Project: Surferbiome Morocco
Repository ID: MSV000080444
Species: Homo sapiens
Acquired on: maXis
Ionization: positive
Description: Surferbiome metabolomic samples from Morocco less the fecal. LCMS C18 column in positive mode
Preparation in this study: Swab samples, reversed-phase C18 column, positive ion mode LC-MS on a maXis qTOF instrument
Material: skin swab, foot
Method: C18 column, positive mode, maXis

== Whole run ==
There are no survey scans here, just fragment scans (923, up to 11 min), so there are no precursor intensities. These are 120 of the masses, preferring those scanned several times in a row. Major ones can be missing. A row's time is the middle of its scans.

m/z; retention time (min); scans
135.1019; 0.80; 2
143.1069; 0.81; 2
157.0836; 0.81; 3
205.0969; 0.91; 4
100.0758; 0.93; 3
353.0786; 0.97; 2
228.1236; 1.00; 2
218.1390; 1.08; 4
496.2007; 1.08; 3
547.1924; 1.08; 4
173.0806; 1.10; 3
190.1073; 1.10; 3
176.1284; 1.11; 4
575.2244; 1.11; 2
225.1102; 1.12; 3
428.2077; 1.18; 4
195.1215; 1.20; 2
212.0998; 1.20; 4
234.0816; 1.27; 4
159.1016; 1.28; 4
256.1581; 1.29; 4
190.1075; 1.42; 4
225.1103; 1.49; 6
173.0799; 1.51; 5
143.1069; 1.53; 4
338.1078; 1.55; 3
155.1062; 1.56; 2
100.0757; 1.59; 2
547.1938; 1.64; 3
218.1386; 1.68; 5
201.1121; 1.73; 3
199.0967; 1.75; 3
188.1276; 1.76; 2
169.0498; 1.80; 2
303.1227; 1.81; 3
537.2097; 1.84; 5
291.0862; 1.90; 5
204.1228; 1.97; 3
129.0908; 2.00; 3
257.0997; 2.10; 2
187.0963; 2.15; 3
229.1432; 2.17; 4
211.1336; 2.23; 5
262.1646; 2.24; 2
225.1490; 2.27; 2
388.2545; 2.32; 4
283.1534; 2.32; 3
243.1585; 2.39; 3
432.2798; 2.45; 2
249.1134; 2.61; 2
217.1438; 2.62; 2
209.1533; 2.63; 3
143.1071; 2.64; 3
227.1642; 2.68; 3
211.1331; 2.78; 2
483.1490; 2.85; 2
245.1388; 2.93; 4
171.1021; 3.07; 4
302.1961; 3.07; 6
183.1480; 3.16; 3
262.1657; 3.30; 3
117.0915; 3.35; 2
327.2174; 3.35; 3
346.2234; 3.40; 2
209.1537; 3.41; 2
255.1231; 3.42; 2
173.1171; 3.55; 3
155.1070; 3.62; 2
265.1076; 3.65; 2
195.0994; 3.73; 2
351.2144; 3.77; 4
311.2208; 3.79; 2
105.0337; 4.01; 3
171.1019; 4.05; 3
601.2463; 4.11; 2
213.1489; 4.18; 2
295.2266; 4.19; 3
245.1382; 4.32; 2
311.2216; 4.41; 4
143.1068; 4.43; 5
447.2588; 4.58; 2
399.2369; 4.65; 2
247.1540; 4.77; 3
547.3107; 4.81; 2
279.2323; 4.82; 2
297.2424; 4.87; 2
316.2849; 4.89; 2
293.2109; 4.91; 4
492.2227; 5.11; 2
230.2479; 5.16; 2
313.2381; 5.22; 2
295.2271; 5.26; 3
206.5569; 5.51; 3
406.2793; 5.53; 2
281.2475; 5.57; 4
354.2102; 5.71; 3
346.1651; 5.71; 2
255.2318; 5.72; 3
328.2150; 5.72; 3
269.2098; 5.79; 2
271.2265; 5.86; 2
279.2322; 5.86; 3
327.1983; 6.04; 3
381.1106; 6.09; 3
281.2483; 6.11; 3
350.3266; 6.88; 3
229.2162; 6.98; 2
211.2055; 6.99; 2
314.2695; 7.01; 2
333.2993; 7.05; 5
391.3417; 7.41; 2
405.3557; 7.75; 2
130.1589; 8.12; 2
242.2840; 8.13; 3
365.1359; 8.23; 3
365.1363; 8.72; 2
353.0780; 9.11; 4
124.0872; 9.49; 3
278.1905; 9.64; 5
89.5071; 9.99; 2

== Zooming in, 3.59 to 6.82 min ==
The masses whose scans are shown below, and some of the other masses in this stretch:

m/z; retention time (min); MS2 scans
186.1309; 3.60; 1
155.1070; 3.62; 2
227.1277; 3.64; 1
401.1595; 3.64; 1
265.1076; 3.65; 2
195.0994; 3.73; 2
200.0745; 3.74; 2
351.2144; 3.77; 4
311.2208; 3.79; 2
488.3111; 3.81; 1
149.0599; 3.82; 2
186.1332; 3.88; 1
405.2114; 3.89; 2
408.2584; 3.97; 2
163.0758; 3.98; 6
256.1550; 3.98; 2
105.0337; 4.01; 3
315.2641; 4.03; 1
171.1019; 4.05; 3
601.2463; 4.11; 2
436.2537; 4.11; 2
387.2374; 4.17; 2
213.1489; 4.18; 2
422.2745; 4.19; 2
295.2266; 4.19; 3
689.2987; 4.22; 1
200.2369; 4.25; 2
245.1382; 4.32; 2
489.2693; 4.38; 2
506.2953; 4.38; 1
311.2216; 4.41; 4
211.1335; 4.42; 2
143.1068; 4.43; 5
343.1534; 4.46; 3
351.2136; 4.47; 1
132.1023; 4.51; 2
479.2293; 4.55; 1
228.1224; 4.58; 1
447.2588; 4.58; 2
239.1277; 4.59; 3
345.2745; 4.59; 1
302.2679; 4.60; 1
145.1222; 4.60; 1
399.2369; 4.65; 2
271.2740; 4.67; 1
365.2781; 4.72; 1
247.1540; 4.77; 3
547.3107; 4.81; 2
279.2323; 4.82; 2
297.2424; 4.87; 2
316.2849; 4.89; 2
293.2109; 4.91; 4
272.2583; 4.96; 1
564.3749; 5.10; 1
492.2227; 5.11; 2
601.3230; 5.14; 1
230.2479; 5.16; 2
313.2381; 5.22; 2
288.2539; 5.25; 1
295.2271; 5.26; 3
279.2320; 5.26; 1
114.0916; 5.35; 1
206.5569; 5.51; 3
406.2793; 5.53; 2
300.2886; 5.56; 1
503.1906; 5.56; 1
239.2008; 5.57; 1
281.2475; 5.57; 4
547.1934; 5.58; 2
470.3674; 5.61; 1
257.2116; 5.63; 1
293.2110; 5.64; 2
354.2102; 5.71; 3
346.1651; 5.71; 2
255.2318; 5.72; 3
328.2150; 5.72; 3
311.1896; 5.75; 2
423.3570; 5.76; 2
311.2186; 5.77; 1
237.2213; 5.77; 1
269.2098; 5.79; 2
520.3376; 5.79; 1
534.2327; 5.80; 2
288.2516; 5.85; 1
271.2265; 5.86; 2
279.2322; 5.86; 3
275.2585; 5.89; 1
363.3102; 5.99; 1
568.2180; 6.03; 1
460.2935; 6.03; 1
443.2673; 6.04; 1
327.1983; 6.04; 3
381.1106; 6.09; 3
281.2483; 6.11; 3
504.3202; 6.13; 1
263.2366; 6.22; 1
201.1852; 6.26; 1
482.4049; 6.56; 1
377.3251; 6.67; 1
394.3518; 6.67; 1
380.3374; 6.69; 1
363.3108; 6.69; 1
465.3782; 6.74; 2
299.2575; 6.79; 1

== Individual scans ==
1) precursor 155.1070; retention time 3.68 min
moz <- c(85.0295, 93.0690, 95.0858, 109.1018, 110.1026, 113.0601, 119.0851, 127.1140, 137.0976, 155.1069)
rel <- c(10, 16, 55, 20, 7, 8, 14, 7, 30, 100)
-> Composition C9H15O2+; not identified further. Class: Lactones.
Peak formulas, by exact mass: 155.1069 precursor | 137.0976 C9H13O+ (H2O lost) | 127.1140 C8H15O+ (CO lost) | 119.0851 C9H11+ (2 H2O lost) | 113.0601 C6H9O2+ (C3H6 lost) | 109.1018 C8H13+ (CH2O2 lost) | 95.0858 C7H11+ (C2H4O2 lost) | 93.0690 C7H9+ (C2H6O2 lost) | 85.0295 C4H5O2+ (C5H10 lost)

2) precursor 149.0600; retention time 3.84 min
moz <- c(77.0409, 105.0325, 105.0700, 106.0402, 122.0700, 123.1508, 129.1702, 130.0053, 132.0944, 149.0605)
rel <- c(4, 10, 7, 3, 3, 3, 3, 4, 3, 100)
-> Ion formula probably C9H9O2+.

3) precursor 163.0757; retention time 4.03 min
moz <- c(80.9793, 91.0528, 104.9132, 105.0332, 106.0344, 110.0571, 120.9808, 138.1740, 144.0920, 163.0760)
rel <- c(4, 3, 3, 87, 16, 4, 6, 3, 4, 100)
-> Composition C10H11O2+; not identified further. A better scan would help confirm this.
Possible structures for C10H10O2 [M+H]+ (probability): Benzoylacetone, CC(=O)CC(=O)c1ccccc1: 0.26 | Allyl benzoate, C=CCOC(=O)c1ccccc1: 0.13 | none of these: 0.61
Peak formulas, by exact mass: 163.0760 precursor | 105.0332 C7H5O+ (C3H6O lost)

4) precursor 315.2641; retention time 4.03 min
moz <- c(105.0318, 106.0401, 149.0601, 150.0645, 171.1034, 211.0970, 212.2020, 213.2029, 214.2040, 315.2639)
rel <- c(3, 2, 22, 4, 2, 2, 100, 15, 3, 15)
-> Composition C17H35N2O3+; not identified further.
Possible structures for C17H34N2O3 [M+H]+ (probability): 2-[3-(decanoylamino)propyl-dimethylazaniumyl]acetate, CCCCCCCCCC(=O)NCCC[N+](C)(C)CC(=O)[O-]: 0.53 | none of these: 0.47
Peak formulas, by exact mass: 315.2639 precursor | 212.2020 C13H26NO+ | 149.0601 C9H9O2+

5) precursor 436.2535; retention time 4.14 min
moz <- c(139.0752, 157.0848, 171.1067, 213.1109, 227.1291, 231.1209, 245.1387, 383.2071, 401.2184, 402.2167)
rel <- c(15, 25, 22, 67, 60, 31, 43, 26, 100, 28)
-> Composition C20H38NO9+; not identified further.
Peak formulas, by exact mass: 402.2167 C19H32NO8+ | 401.2184 C20H33O8+ (H2O + NH3 lost) | 383.2071 C20H31O7+ (2 H2O + NH3 lost) | 245.1387 C12H21O5+ | 231.1209 C18H15+ | 227.1291 C12H19O4+ | 139.0752 C8H11O2+

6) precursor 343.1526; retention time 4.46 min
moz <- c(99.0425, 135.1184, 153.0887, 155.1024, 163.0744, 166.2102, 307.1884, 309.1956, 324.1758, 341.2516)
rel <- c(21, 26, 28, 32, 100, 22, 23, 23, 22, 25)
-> Ion formula probably C20H23O5+. A better scan would help confirm this. Much of the strong signal is not assigned to this ion.

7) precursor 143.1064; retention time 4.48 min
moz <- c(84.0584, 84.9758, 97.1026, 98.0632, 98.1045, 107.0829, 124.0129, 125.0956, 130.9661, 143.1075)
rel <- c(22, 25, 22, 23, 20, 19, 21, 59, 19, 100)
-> Ion formula probably C8H15O2+.

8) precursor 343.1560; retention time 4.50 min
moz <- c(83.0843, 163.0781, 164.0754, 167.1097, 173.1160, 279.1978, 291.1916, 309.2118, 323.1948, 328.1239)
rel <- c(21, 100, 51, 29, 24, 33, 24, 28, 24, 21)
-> Composition C20H23O5+; not identified further. A better scan would help confirm this. Much of the strong signal is not assigned to this ion.

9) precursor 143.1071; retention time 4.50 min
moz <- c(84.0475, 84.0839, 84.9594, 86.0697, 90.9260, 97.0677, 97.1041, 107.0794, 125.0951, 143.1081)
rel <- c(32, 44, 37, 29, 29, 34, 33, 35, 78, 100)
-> Ion C8H15O2+, likely [M+H]+ of C8H14O2; structure open.

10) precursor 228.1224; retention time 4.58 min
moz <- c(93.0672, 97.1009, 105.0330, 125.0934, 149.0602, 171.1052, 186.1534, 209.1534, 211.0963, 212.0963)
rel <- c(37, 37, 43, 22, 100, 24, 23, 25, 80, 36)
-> Mass differences fit NH3 to 211.0963. Small ions: 97.1009 C7H13+. Ranked ion formulas (unconfirmed): C11H18NO4+, score 0.18. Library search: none.

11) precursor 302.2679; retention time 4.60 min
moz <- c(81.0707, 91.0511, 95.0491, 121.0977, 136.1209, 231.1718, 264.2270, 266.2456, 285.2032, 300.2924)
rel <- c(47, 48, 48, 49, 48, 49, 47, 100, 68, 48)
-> Ion formula probably C17H36NO3+. A better scan would help confirm this. Much of the strong signal is not assigned to this ion.

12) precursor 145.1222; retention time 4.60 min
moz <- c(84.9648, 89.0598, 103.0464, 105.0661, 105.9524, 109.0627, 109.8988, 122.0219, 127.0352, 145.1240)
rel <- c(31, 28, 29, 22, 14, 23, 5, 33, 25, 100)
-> Mass differences fit C4H8 to 89.0598. Small ions: 89.0598 C4H9O2+. Formula: undetermined. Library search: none.

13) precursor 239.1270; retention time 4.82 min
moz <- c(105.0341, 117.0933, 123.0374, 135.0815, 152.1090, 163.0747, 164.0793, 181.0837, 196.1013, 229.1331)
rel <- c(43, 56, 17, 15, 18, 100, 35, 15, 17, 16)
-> Composition C13H19O4+; not identified further. A better scan would help confirm this.

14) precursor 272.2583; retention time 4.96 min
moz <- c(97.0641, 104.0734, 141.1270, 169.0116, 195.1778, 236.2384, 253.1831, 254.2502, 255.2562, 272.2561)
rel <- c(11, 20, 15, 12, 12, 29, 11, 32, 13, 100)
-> Mass differences fit 2 H2O to 236.2384. Formula: undetermined. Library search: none.

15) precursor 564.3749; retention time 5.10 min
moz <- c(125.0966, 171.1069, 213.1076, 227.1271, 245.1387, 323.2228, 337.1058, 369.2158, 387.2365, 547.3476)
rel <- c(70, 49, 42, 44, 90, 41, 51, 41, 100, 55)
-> Mass differences fit NH3 to 547.3476. Formula: undetermined. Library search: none.

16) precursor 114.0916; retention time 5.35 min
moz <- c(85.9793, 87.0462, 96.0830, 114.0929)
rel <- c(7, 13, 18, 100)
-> Ion C6H12NO+, likely [M+H]+ of C6H11NO; structure open.

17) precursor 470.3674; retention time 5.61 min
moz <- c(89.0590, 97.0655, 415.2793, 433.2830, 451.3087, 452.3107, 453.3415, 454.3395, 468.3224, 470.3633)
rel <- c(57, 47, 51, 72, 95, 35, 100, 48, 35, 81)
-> Mass differences fit NH3 to 453.3415. Small ions: 89.0590 C4H9O2+. Formula: undetermined. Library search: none.

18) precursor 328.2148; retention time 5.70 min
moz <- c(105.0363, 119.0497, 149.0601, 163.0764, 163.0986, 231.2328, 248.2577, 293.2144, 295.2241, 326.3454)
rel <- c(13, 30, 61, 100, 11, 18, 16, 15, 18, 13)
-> Ion formula probably C17H30NO5+.
Peak formulas, by exact mass: 163.0986 C7H15O4+ | 163.0764 C10H11O2+ | 149.0601 C9H9O2+ | 119.0497 C8H7O+

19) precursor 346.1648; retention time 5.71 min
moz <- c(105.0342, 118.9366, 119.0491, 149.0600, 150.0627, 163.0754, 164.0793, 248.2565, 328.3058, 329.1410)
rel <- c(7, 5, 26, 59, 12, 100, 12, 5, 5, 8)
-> Ion C19H24NO5+, likely [M+NH4]+ of C19H20O5; structure open.
Possible structures for C19H20O5 [M+NH4]+ (probability): 2-(2-benzoyloxyethoxy)ethyl 4-methylbenzoate, Cc1ccc(C(=O)OCCOCCOC(=O)c2ccccc2)cc1: 0.39 | Cc1cccc(C(=O)OCCOCCOC(=O)c2ccccc2)c1 (in silico): 0.04 | none of these: 0.57
Peak formulas, by exact mass: 329.1410 C19H21O5+ (NH3 lost) | 163.0754 C10H11O2+ | 149.0600 C9H9O2+ | 119.0491 C8H7O+ | 105.0342 C7H5O+

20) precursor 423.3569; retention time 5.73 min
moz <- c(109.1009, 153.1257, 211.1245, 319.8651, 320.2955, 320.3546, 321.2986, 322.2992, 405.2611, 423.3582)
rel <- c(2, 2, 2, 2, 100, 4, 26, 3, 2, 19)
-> Tentatively CCCCCC=CCC=CCCCCCCCC(=O)NCCC[N+](C)(C)CC(=O)[O-] or a related isomer (C25H46N2O3, [M+H]+).
Peak formulas, by exact mass: 423.3582 precursor | 320.2955 C21H38NO+

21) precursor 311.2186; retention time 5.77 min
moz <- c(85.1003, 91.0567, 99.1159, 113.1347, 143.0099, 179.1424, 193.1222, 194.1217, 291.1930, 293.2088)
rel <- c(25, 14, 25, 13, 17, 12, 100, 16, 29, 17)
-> Mass differences fit H2O to 293.2088. Small ions: 113.1347 C8H17+, 85.1003 C6H13+. Formula: undetermined. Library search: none.

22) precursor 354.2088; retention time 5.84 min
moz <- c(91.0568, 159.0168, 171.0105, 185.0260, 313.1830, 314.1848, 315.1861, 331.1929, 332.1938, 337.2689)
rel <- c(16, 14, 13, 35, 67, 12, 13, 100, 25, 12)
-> Ion formula probably C22H28NO3+. Much of the strong signal is not assigned to this ion.

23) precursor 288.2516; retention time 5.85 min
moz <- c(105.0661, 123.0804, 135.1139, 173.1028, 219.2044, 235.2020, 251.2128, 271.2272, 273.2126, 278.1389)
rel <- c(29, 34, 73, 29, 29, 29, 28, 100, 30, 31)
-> Mass differences fit NH3 to 271.2272. Formula: undetermined. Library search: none.

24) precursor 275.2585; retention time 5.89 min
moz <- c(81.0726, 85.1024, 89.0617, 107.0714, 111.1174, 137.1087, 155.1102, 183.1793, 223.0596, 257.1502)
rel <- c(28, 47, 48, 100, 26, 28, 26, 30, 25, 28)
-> Small ions: 89.0617 C4H9O2+, 85.1024 C6H13+. Ranked ion formulas (unconfirmed): C16H35O3+, score 0.09. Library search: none.

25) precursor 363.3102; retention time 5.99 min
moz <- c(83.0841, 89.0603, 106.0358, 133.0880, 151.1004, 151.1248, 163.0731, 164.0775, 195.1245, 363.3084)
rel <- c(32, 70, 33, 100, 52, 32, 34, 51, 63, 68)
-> Small ions: 151.1248 C9H15N2+, 89.0603 C4H9O2+. Formula: undetermined. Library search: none.

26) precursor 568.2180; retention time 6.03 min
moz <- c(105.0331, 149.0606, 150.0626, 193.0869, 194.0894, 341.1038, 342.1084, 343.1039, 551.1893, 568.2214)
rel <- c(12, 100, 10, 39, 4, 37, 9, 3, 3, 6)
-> Ion C30H34NO10+, likely [M+NH4]+ of C30H30O10; structure open.
Possible structures for C30H30O10 [M+NH4]+ (probability): O=C(OCCOCCOC(=O)c1ccccc1C(=O)OCCOCCOC(=O)c1ccccc1)c1ccccc1 (in silico): 0.15 | O=C(OCCOCCOC(=O)c1ccc(C(=O)OCCOCCOC(=O)c2ccccc2)cc1)c1ccccc1 (in silico): 0.06 | none of these: 0.79
Peak formulas, by exact mass: 568.2214 precursor | 341.1038 C19H17O6+ | 193.0869 C11H13O3+ | 149.0606 C9H9O2+ | 105.0331 C7H5O+

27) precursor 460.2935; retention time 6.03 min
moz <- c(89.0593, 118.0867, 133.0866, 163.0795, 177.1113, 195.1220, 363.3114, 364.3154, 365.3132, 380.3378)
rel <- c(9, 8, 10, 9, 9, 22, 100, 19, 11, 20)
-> Tentatively CCCCCCCCCCCCOCCOCCOCCOCCOS(=O)(=O)O or a related isomer (C20H42O8S, [M+NH4]+).
Peak formulas, by exact mass: 363.3114 C20H43O5+ (H3NO3S lost) | 195.1220 C12H19S+ | 163.0795 C7H15O2S+ | 133.0866 C6H13O3+ | 89.0593 C4H9O2+

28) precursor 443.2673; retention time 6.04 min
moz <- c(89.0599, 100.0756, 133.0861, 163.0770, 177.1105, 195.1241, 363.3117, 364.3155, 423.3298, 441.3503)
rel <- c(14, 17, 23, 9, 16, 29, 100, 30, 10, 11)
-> Appears at about the same time as scan 27, and together they fit one molecule, C20H42O8S, as [M+NH4]+ there and [M+H]+ here. Going by this scan only: Mass differences fit SO3 to 363.3117. Small ions: 89.0599 C4H9O2+. Formula: undetermined. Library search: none.

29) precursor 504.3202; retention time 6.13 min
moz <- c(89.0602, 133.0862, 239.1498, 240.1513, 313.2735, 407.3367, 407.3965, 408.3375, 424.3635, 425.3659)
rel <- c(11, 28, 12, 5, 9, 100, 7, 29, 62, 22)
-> Tentatively C12-alkyl-5-ethoxy-sulfate, CCCCCCCCCCCCOCCOCCOCCOCCOCCOS(=O)(=O)O or a related isomer (C22H46O9S, [M+NH4]+).
Peak formulas, by exact mass: 407.3367 C22H47O6+ (H3NO3S lost) | 313.2735 C19H37O3+ | 133.0862 C6H13O3+ | 89.0602 C4H9O2+

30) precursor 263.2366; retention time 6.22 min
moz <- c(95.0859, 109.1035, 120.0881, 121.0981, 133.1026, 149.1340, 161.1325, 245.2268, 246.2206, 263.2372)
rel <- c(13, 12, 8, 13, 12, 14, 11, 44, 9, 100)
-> Ion formula probably C18H31O+.

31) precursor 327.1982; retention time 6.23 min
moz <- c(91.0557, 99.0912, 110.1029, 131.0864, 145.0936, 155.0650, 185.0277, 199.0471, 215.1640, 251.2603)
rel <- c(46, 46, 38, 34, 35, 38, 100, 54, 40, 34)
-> Small ions: 99.0912 C5H11N2+, 91.0557 C7H7+. Formula: undetermined. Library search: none.

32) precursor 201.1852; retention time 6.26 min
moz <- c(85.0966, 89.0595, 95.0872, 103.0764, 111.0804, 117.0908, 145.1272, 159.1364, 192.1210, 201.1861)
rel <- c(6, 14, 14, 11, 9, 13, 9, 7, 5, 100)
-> Ion formula probably C12H25O2+.

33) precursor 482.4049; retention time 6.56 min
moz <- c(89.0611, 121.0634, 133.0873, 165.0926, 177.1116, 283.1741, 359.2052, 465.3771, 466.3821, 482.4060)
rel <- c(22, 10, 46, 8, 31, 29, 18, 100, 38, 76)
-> Ion formula probably C25H56NO7+. The call may need more than this one scan.

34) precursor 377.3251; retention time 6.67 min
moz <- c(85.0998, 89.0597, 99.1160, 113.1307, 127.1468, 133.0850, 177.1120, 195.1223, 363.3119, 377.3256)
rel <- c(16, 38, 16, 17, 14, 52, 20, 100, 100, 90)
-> Ion C21H45O5+, likely [M+H]+ of C21H44O5; structure open. A better scan would help confirm this.
Possible structures for C21H44O5 [M+H]+ (probability): 2-[2-[2-(2-tridecoxyethoxy)ethoxy]ethoxy]ethanol, CCCCCCCCCCCCCOCCOCCOCCOCCO: 0.31 | 2-[2-[2-[2-(11-methyldodecoxy)ethoxy]ethoxy]ethoxy]ethanol, CC(C)CCCCCCCCCCOCCOCCOCCOCCO: 0.03 | none of these: 0.66
Peak formulas, by exact mass: 377.3256 precursor | 363.3119 C20H43O5+ (CH2 lost) | 195.1223 C8H19O5+ | 99.1160 C7H15+

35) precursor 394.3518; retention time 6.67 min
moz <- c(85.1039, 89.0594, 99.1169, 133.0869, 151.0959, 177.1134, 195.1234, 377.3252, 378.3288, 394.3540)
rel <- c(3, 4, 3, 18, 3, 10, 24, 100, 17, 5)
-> Appears at about the same time as scan 34, and together they fit one molecule, C21H44O5, as [M+H]+ there and [M+NH4]+ here. The ion is then C21H48NO5+.

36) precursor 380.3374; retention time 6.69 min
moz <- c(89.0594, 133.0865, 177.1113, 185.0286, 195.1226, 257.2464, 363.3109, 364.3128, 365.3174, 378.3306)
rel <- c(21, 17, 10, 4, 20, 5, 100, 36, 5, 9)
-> Composition C20H46NO5+; not identified further. Class: Organooxygen compounds.
Peak formulas, by exact mass: 363.3109 C20H43O5+ (NH3 lost) | 195.1226 C8H19O5+

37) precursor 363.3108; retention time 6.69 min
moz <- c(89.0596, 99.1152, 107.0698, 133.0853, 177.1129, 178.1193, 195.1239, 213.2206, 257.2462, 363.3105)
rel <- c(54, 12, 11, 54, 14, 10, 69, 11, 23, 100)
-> Ion formula probably C20H43O5+. Another ion of the same compound would help confirm this.
Peak formulas, by exact mass: 363.3105 precursor | 195.1239 C8H19O5+ | 107.0698 C4H11O3+

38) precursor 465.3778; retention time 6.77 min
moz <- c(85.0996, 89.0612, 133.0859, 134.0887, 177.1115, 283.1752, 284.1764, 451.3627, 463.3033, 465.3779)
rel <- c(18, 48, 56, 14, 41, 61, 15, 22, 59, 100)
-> Ion formula probably C25H53O7+. A better scan would help confirm this.

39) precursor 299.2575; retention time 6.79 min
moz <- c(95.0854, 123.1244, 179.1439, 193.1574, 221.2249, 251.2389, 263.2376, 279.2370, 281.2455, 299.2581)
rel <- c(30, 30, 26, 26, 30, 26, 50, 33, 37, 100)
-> Ion formula probably C18H35O3+. Much of the strong signal is not assigned to this ion.

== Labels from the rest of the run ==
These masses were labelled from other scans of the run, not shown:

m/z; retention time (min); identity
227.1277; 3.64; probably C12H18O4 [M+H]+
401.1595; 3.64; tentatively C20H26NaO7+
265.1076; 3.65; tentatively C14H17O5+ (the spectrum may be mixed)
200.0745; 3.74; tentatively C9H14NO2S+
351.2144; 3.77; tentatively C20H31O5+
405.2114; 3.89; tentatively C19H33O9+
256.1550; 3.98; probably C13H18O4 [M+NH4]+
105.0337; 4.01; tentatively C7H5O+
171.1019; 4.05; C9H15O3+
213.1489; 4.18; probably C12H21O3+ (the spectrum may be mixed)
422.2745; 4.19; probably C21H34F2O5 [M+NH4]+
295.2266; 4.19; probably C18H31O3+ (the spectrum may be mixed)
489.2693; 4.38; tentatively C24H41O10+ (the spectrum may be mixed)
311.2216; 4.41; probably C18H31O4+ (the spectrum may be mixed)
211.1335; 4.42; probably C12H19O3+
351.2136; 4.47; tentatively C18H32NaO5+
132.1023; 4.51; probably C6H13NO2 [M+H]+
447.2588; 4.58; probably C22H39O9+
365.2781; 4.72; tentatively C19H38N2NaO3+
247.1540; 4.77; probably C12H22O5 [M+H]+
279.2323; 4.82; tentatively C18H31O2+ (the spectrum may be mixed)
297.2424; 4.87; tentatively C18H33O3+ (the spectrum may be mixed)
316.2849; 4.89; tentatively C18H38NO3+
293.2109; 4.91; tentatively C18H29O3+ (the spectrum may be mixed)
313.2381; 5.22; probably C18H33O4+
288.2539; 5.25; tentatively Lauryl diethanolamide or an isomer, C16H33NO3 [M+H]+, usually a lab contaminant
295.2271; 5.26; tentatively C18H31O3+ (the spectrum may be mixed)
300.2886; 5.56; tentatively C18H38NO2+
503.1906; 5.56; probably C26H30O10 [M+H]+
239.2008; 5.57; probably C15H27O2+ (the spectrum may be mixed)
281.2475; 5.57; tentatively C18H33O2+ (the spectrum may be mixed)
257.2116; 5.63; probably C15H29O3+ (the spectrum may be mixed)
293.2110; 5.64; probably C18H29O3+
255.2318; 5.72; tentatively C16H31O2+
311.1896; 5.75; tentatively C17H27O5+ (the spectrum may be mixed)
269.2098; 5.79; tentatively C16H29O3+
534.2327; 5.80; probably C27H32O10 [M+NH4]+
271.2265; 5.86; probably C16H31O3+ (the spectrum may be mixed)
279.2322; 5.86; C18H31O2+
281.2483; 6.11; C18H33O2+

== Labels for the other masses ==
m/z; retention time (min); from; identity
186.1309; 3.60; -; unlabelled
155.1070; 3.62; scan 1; C9H15O2+
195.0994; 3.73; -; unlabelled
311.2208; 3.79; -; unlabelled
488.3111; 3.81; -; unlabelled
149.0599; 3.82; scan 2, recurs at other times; tentatively C9H9O2+ (perhaps background, or a peak's tail)
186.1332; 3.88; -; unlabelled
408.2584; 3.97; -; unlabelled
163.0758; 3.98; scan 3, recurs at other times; probably C10H11O2+ (perhaps background, or a peak's tail)
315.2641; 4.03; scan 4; C17H35N2O3+
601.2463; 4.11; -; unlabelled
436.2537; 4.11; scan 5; C20H38NO9+
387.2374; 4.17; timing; probably [M+H-H2O]+ of the molecule that gives 422.2745 (C21H34F2O5)
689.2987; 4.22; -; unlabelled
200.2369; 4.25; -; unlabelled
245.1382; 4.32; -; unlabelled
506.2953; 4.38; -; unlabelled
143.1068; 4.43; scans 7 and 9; probably C8H14O2 [M+H]+
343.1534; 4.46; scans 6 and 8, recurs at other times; tentatively C20H23O5+ (the spectrum may be mixed) (perhaps background, or a peak's tail)
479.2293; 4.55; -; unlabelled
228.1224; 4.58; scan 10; unlabelled
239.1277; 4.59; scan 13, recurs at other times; probably C13H19O4+ (perhaps background, or a peak's tail)
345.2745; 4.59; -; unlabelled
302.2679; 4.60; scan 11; tentatively C17H36NO3+ (the spectrum may be mixed)
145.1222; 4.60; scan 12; unlabelled
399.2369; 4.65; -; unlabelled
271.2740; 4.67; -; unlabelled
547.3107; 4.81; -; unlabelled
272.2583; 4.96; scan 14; unlabelled
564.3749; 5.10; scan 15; unlabelled
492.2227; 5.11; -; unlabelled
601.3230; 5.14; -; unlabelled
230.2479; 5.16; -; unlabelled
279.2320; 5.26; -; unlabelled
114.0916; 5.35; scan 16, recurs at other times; probably C6H11NO [M+H]+ (perhaps background, or a peak's tail)
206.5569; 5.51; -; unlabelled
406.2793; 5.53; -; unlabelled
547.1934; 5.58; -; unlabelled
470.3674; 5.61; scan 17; unlabelled
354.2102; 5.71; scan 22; tentatively C22H28NO3+ (the spectrum may be mixed)
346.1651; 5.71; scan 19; probably C19H20O5 [M+NH4]+
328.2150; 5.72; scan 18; tentatively C17H30NO5+
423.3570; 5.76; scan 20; tentatively CCCCCC=CCC=CCCCCCCCC(=O)NCCC[N+](C)(C)CC(=O)[O-] or an isomer, C25H46N2O3 [M+H]+
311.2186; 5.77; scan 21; unlabelled
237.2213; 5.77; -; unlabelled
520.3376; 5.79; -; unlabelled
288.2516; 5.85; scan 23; unlabelled
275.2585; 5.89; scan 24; unlabelled
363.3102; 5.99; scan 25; unlabelled
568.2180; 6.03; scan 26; probably C30H30O10 [M+NH4]+
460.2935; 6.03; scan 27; tentatively CCCCCCCCCCCCOCCOCCOCCOCCOS(=O)(=O)O or an isomer, C20H42O8S [M+NH4]+, usually a lab contaminant
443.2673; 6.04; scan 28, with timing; probably [M+H]+ of the molecule that gives 460.2935 (tentatively CCCCCCCCCCCCOCCOCCOCCOCCOS(=O)(=O)O or an isomer), usually a lab contaminant
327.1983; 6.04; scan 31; unlabelled
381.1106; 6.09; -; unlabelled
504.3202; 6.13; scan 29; tentatively C12-alkyl-5-ethoxy-sulfate or an isomer, C22H46O9S [M+NH4]+, usually a lab contaminant
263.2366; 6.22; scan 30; tentatively C18H31O+
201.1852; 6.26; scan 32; tentatively C12H25O2+
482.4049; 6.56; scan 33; tentatively C25H56NO7+
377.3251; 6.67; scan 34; probably C21H44O5 [M+H]+
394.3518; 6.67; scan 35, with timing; probably [M+NH4]+ of the molecule that gives 377.3251 (C21H44O5)
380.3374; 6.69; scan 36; C20H46NO5+
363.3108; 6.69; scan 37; tentatively C20H43O5+
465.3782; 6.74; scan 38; tentatively C25H53O7+
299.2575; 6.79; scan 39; tentatively C18H35O3+ (the spectrum may be mixed)

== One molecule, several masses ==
- At 4.19 min, 2 masses probably come from one molecule, C21H34F2O5: 422.2745 [M+NH4]+ and 387.2374 [M+H-H2O]+.
- At 6.03 min, 2 masses probably come from one molecule, tentatively CCCCCCCCCCCCOCCOCCOCCOCCOS(=O)(=O)O or an isomer (C20H42O8S), usually a lab contaminant: 460.2935 [M+NH4]+ and 443.2673 [M+H]+.
- At 6.67 min, 2 masses probably come from one molecule, C21H44O5: 377.3251 [M+H]+ and 394.3518 [M+NH4]+.